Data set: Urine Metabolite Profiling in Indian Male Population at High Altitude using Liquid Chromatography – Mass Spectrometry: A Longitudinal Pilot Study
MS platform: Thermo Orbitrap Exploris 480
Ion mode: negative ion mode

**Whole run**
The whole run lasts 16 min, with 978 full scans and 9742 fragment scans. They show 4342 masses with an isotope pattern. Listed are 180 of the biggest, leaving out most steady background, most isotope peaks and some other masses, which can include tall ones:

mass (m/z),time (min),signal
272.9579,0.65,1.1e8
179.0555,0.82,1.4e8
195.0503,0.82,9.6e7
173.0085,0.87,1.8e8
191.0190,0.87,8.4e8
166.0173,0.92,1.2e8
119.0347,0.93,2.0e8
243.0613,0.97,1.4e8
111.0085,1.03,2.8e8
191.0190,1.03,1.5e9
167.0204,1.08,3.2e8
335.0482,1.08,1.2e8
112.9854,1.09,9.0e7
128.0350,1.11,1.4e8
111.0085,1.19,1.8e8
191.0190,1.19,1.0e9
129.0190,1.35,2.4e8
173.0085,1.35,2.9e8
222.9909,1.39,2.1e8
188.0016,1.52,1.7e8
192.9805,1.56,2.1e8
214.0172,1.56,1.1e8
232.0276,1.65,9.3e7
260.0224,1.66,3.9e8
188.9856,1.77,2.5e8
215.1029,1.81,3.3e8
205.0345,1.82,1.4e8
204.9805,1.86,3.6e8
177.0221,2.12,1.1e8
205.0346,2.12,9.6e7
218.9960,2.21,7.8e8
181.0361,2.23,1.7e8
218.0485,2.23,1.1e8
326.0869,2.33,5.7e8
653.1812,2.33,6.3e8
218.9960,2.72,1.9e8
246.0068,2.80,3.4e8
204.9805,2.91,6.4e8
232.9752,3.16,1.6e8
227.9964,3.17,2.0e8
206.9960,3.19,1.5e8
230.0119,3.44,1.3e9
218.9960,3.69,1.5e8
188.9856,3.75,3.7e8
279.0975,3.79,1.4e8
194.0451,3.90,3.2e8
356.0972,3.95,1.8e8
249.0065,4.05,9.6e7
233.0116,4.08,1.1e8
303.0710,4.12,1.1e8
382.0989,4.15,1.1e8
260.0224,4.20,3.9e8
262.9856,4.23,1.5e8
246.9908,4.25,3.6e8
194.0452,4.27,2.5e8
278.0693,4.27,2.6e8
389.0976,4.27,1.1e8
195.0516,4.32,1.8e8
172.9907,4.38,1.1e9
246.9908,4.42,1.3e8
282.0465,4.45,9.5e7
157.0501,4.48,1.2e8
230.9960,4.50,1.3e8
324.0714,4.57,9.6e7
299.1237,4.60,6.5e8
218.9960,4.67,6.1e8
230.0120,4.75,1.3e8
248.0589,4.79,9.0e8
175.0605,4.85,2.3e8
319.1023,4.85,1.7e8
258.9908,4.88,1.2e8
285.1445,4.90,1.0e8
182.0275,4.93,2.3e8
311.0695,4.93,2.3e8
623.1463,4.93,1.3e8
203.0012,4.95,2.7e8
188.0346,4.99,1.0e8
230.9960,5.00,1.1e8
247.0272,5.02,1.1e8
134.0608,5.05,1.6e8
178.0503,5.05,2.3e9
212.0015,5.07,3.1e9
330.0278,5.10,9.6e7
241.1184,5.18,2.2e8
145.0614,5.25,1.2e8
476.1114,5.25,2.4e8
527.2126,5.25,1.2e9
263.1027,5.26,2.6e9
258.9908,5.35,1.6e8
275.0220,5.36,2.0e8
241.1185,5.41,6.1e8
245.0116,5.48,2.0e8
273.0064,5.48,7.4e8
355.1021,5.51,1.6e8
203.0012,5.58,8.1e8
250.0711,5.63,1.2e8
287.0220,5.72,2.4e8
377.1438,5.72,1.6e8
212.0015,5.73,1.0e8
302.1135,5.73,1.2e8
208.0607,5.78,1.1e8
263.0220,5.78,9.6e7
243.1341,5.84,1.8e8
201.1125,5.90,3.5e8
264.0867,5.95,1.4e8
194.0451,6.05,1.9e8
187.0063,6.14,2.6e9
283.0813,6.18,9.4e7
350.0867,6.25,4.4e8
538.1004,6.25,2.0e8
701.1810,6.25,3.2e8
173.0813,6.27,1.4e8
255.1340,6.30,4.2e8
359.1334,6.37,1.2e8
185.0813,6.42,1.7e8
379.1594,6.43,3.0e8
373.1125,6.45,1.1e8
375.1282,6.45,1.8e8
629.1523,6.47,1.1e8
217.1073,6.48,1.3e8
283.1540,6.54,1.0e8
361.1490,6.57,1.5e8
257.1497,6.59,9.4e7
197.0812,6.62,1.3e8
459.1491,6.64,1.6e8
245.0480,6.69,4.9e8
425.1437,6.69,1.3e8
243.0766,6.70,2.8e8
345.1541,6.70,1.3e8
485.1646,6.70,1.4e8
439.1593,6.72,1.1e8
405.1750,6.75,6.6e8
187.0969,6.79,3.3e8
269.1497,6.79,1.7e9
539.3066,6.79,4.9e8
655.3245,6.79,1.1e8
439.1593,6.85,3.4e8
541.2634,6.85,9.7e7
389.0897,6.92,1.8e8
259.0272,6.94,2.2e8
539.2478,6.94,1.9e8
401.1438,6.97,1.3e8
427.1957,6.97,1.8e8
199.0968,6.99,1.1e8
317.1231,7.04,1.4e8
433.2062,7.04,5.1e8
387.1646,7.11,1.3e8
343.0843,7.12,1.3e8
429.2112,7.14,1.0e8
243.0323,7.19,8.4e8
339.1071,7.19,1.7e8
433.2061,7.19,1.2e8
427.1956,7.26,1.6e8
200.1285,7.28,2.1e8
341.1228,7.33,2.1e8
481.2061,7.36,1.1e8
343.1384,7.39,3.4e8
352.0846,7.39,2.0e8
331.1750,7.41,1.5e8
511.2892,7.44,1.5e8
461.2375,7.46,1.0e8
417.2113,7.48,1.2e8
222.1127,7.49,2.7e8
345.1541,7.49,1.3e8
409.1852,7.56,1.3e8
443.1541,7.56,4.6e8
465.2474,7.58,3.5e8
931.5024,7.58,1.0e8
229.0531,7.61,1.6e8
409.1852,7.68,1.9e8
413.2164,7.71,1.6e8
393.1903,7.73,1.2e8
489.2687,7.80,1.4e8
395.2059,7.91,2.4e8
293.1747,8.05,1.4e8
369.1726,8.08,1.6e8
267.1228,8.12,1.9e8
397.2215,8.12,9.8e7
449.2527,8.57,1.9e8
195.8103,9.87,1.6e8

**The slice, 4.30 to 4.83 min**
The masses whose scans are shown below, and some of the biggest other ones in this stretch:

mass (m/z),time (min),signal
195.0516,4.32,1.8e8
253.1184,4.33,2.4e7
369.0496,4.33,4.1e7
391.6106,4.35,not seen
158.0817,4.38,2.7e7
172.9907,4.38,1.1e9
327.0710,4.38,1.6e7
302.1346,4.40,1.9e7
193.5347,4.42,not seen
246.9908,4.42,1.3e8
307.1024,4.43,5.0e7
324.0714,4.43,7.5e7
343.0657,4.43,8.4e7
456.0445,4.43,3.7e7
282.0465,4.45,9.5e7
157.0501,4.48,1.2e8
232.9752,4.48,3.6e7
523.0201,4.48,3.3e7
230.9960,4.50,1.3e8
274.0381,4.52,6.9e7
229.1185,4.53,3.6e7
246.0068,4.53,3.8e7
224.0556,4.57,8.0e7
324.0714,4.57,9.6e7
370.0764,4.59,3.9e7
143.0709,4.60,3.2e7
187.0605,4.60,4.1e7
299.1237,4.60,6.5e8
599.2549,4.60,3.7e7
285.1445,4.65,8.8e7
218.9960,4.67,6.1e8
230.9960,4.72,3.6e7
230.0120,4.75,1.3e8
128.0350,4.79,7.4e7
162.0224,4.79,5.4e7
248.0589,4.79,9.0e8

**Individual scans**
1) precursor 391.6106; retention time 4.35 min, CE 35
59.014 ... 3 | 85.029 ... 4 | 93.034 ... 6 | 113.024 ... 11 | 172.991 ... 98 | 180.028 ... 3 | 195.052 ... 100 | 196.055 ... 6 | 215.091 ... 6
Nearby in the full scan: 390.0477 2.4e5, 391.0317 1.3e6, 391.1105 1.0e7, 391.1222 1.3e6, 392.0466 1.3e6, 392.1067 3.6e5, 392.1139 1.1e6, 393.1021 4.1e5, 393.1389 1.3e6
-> Fragments with one fitting formula: 113.024 C5H5O3-, 93.034 C6H5O-.

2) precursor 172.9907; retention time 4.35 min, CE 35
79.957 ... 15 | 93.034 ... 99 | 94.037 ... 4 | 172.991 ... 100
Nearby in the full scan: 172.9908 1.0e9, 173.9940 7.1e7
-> C6H6O4S, seen as [M-H]-; assigned to Phenylsulfate, O=S(=O)(O)Oc1ccccc1. Confidence 0.94. Class: Organic sulfuric acids and derivatives.
Chance of each structure for C6H6O4S [M-H]-: 0.94 Phenylsulfate, O=S(=O)(O)Oc1ccccc1 | 0.06 other
Fragment ions: 93.034 = C6H5O- (piece *Oc1ccccc1) | 172.991 = C6H5O4S- (precursor)

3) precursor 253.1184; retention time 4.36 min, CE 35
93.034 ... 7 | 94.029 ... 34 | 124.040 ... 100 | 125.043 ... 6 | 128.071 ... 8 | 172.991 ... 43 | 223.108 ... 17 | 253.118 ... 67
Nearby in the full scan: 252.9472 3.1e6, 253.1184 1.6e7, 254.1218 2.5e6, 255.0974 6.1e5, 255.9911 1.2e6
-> Likely formula C12H18N2O4 ([M-H]-, ion C12H17N2O4-). Confidence 0.95.
Chance of each structure for C12H18N2O4 [M-H]-: 0.23 pyrraline, NC(CCCCn1c(C=O)ccc1CO)C(=O)O | 0.06 Pyridosine, Cc1cc(=O)c(O)cn1CCCCC(N)C(=O)O | 0.03 NC(CCCC[n+]1cc([O-])cc(CO)c1)C(=O)O | 0.03 CCCCC(Nn1c(C=O)ccc1CO)C(=O)O | 0.65 other
Fragment ions: 93.034 = C6H5O- (loss of C6H12N2O3) | 94.029 = C5H4NO- (loss of C7H13NO3) | 124.040 = C6H6NO2- (loss of C6H11NO2) | 128.071 = C6H10NO2- (loss of C6H7NO2) | 223.108 = C11H15N2O3- (loss of CH2O) | 253.118 = C12H17N2O4- (precursor)

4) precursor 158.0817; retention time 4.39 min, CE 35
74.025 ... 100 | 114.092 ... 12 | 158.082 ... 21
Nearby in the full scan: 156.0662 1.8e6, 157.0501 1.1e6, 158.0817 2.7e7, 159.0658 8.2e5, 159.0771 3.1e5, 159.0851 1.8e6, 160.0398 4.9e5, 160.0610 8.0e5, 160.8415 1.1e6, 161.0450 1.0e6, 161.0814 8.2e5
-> Likely formula C7H13NO3 ([M-H]-, ion C7H12NO3-). Confidence 0.98. Class: Carboxylic acids and derivatives.
Chance of each structure for C7H13NO3 [M-H]-: 0.08 Isovalerylglycine, CC(C)CC(=O)NCC(=O)O | 0.07 Gly-C5:0, CCCCC(=O)NCC(=O)O | 0.05 2-methylbutyrylglycine, CCC(C)C(=O)NCC(=O)O | 0.80 other
Fragment ions: 74.025 = C2H4NO2- (loss of C5H8O) | 114.092 = C6H12NO- (loss of CO2) | 158.082 = C7H12NO3- (precursor)

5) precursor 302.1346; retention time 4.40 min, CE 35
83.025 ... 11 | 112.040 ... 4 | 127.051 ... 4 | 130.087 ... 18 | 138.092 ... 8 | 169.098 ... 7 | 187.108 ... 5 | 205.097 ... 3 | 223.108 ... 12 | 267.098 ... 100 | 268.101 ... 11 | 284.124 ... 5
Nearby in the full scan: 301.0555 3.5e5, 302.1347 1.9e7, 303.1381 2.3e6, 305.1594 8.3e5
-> Likely formula C12H21N3O6 ([M-H]-, ion C12H20N3O6-). Confidence 1.00. Class: Polypeptides.
Chance of each structure for C12H21N3O6 [M-H]-: 0.18 Asp-Gly-Leu, CC(C)CC(NC(=O)CNC(=O)C(N)CC(=O)O)C(=O)O | 0.08 Asp-Gly-Ile, CCC(C)C(NC(=O)CNC(=O)C(N)CC(=O)O)C(=O)O | 0.74 other
Fragment ions: 83.025 = C3H3N2O- | 130.087 = C6H12NO2- (loss of C6H8N2O4) | 138.092 = C8H12NO- (loss of C4H8N2O5) | 169.098 = C8H13N2O2- (loss of C4H7NO4) | 187.108 = C8H15N2O3- (loss of C4H5NO3) | 223.108 = C11H15N2O3- (loss of CH5NO3) | 267.098 = C12H15N2O5- (loss of H2O + NH3) | 284.124 = C12H18N3O5- (loss of H2O)

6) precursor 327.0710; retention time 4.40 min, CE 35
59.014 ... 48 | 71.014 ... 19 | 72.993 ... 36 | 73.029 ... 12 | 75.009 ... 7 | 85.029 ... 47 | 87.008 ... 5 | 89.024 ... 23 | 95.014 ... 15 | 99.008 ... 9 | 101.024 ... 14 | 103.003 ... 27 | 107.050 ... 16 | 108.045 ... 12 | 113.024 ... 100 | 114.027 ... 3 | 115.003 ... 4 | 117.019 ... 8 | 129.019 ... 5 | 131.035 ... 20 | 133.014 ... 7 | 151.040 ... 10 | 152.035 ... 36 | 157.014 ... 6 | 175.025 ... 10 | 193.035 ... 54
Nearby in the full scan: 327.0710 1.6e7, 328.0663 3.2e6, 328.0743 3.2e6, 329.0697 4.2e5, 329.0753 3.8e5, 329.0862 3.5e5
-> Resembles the [M-H]- spectrum of Phenyl glucuronide (O=C(O)C1OC(Oc2ccccc2)C(O)C(O)C1O, m/z 269.0667); the precursor differs by +C2H2O2. 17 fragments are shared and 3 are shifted. That gives C14H16O9 ([M-H]-). The scaffold is a hypothesis.
Fragment ions: 59.014 = C2H3O2- | 71.014 = C3H3O2- | 72.993 = C2HO3- | 73.029 = C3H5O2- | 75.009 = C2H3O3- | 85.029 = C4H5O2- | 87.008 = C3H3O3- | 89.024 = C3H5O3- | 95.014 = C5H3O2- | 99.008 = C4H3O3- | 103.003 = C3H3O4- | 113.024 = C5H5O3- | 115.003 = C4H3O4- | 117.019 = C4H5O4- | 129.019 = C5H5O4- (loss of C9H10O5) | 131.035 = C5H7O4- (loss of C9H8O5) | 133.014 = C4H5O5- (loss of C10H10O4) | 151.040 = C8H7O3- (loss of C6H8O6) | 157.014 = C6H5O5- (loss of C8H10O4) | 175.025 = C6H7O6- (loss of C8H8O3)

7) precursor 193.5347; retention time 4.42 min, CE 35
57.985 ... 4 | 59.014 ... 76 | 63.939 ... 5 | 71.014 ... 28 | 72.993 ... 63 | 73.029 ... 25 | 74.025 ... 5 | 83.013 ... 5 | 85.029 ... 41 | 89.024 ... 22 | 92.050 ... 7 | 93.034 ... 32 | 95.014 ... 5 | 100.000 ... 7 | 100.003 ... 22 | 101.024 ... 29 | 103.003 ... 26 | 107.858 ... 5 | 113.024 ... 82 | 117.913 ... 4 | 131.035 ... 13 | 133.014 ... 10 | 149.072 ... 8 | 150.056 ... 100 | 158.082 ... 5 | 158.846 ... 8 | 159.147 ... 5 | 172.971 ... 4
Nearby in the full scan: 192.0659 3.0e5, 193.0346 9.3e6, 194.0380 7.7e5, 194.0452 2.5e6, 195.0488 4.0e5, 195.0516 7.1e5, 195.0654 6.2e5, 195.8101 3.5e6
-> Not annotated.

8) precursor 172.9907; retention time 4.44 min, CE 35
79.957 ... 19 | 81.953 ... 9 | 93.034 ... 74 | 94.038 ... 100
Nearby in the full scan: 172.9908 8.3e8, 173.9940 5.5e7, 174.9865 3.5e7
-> Composition C6H5O4S-; not identified further. Some main peaks are unassigned, so the spectrum may be mixed.

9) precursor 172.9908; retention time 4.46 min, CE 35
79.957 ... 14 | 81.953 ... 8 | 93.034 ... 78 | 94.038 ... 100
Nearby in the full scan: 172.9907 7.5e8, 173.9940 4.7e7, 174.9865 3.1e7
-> Composition C6H5O4S-; not identified further. Some main peaks are unassigned, so the spectrum may be mixed.

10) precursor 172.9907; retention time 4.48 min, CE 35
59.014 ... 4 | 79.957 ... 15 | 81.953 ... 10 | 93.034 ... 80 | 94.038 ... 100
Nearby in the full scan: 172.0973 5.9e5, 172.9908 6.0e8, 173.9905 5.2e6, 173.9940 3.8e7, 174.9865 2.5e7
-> Composition C6H5O4S-; not identified further. Some main peaks are unassigned, so the spectrum may be mixed.

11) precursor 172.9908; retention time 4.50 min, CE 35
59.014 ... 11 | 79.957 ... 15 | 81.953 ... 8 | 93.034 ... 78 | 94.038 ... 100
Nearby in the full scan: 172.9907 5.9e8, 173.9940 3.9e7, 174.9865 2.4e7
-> Composition C6H5O4S-; not identified further. Confidence 1.00.
Fragment ions: 59.014 = C2H3O2- (loss of C4H2O2S) | 93.034 = C6H5O- (loss of SO3)

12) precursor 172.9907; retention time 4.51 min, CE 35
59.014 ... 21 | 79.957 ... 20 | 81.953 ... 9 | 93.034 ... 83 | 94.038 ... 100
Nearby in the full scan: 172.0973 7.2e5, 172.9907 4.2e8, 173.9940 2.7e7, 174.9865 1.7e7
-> Composition C6H5O4S-; not identified further. Confidence 1.00.
Fragment ions: 59.014 = C2H3O2- (loss of C4H2O2S) | 93.034 = C6H5O- (loss of SO3)

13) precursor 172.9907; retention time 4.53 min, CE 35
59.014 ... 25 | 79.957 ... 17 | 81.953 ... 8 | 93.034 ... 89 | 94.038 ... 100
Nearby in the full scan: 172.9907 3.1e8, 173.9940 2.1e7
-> Composition C6H5O4S-; not identified further. Confidence 1.00.
Fragment ions: 59.014 = C2H3O2- (loss of C4H2O2S) | 93.034 = C6H5O- (loss of SO3)

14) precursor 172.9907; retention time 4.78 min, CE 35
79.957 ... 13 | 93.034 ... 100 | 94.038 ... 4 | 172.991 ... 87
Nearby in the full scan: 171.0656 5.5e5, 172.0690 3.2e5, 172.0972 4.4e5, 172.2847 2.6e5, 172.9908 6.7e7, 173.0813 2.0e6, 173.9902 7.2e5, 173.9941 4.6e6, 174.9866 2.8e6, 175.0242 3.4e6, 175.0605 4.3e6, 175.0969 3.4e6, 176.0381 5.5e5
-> C6H6O4S, seen as [M-H]-; assigned to Phenylsulfate, O=S(=O)(O)Oc1ccccc1. Confidence 0.94. Class: Organic sulfuric acids and derivatives.
Chance of each structure for C6H6O4S [M-H]-: 0.94 Phenylsulfate, O=S(=O)(O)Oc1ccccc1 | 0.06 other
Fragment ions: 93.034 = C6H5O- (piece *Oc1ccccc1) | 172.991 = C6H5O4S- (precursor)

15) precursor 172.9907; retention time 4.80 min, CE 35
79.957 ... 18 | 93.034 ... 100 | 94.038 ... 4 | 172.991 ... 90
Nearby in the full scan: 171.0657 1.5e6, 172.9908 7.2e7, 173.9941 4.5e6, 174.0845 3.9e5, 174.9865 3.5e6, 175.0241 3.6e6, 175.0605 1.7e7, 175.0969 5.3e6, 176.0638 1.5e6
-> C6H6O4S, seen as [M-H]-; assigned to Phenylsulfate, O=S(=O)(O)Oc1ccccc1. Confidence 0.94. Class: Organic sulfuric acids and derivatives.
Chance of each structure for C6H6O4S [M-H]-: 0.94 Phenylsulfate, O=S(=O)(O)Oc1ccccc1 | 0.06 other
Fragment ions: 93.034 = C6H5O- (piece *Oc1ccccc1) | 172.991 = C6H5O4S- (precursor)

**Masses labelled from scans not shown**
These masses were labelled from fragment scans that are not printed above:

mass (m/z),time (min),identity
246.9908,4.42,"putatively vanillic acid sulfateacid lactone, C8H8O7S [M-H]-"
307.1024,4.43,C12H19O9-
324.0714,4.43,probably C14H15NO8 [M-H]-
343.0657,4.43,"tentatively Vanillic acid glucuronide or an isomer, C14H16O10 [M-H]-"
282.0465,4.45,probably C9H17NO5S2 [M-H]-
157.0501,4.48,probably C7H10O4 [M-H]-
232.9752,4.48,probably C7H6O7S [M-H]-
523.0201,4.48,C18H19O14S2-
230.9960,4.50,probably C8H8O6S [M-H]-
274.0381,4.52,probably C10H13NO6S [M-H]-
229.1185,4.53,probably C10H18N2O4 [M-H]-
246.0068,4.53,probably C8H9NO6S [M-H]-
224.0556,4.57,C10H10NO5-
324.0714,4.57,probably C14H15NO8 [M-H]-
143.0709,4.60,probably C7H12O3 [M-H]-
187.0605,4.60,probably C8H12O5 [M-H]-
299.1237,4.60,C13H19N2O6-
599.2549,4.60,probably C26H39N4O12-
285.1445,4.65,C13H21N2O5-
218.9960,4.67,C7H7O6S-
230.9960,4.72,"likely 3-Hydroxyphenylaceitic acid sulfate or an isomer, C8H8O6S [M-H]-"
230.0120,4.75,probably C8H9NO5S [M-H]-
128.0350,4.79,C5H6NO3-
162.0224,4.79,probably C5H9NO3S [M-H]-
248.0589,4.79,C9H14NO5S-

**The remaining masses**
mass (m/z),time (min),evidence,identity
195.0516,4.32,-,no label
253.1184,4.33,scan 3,probably C12H18N2O4 [M-H]-
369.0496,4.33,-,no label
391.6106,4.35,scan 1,no label
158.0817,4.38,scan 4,probably C7H13NO3 [M-H]-
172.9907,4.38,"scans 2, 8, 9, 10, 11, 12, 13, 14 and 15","Phenylsulfate, C6H6O4S [M-H]-"
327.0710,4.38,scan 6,probably C14H16O9 [M-H]-
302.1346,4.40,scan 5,probably C12H21N3O6 [M-H]-
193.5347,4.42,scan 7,no label
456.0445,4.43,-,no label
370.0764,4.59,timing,probably [M+HCOO]- of the molecule that gives 324.0714 (C14H15NO8)

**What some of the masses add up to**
- At 4.57 min, 2 masses probably come from one molecule, C14H15NO8: 324.0714 [M-H]- and 370.0764 [M+HCOO]-.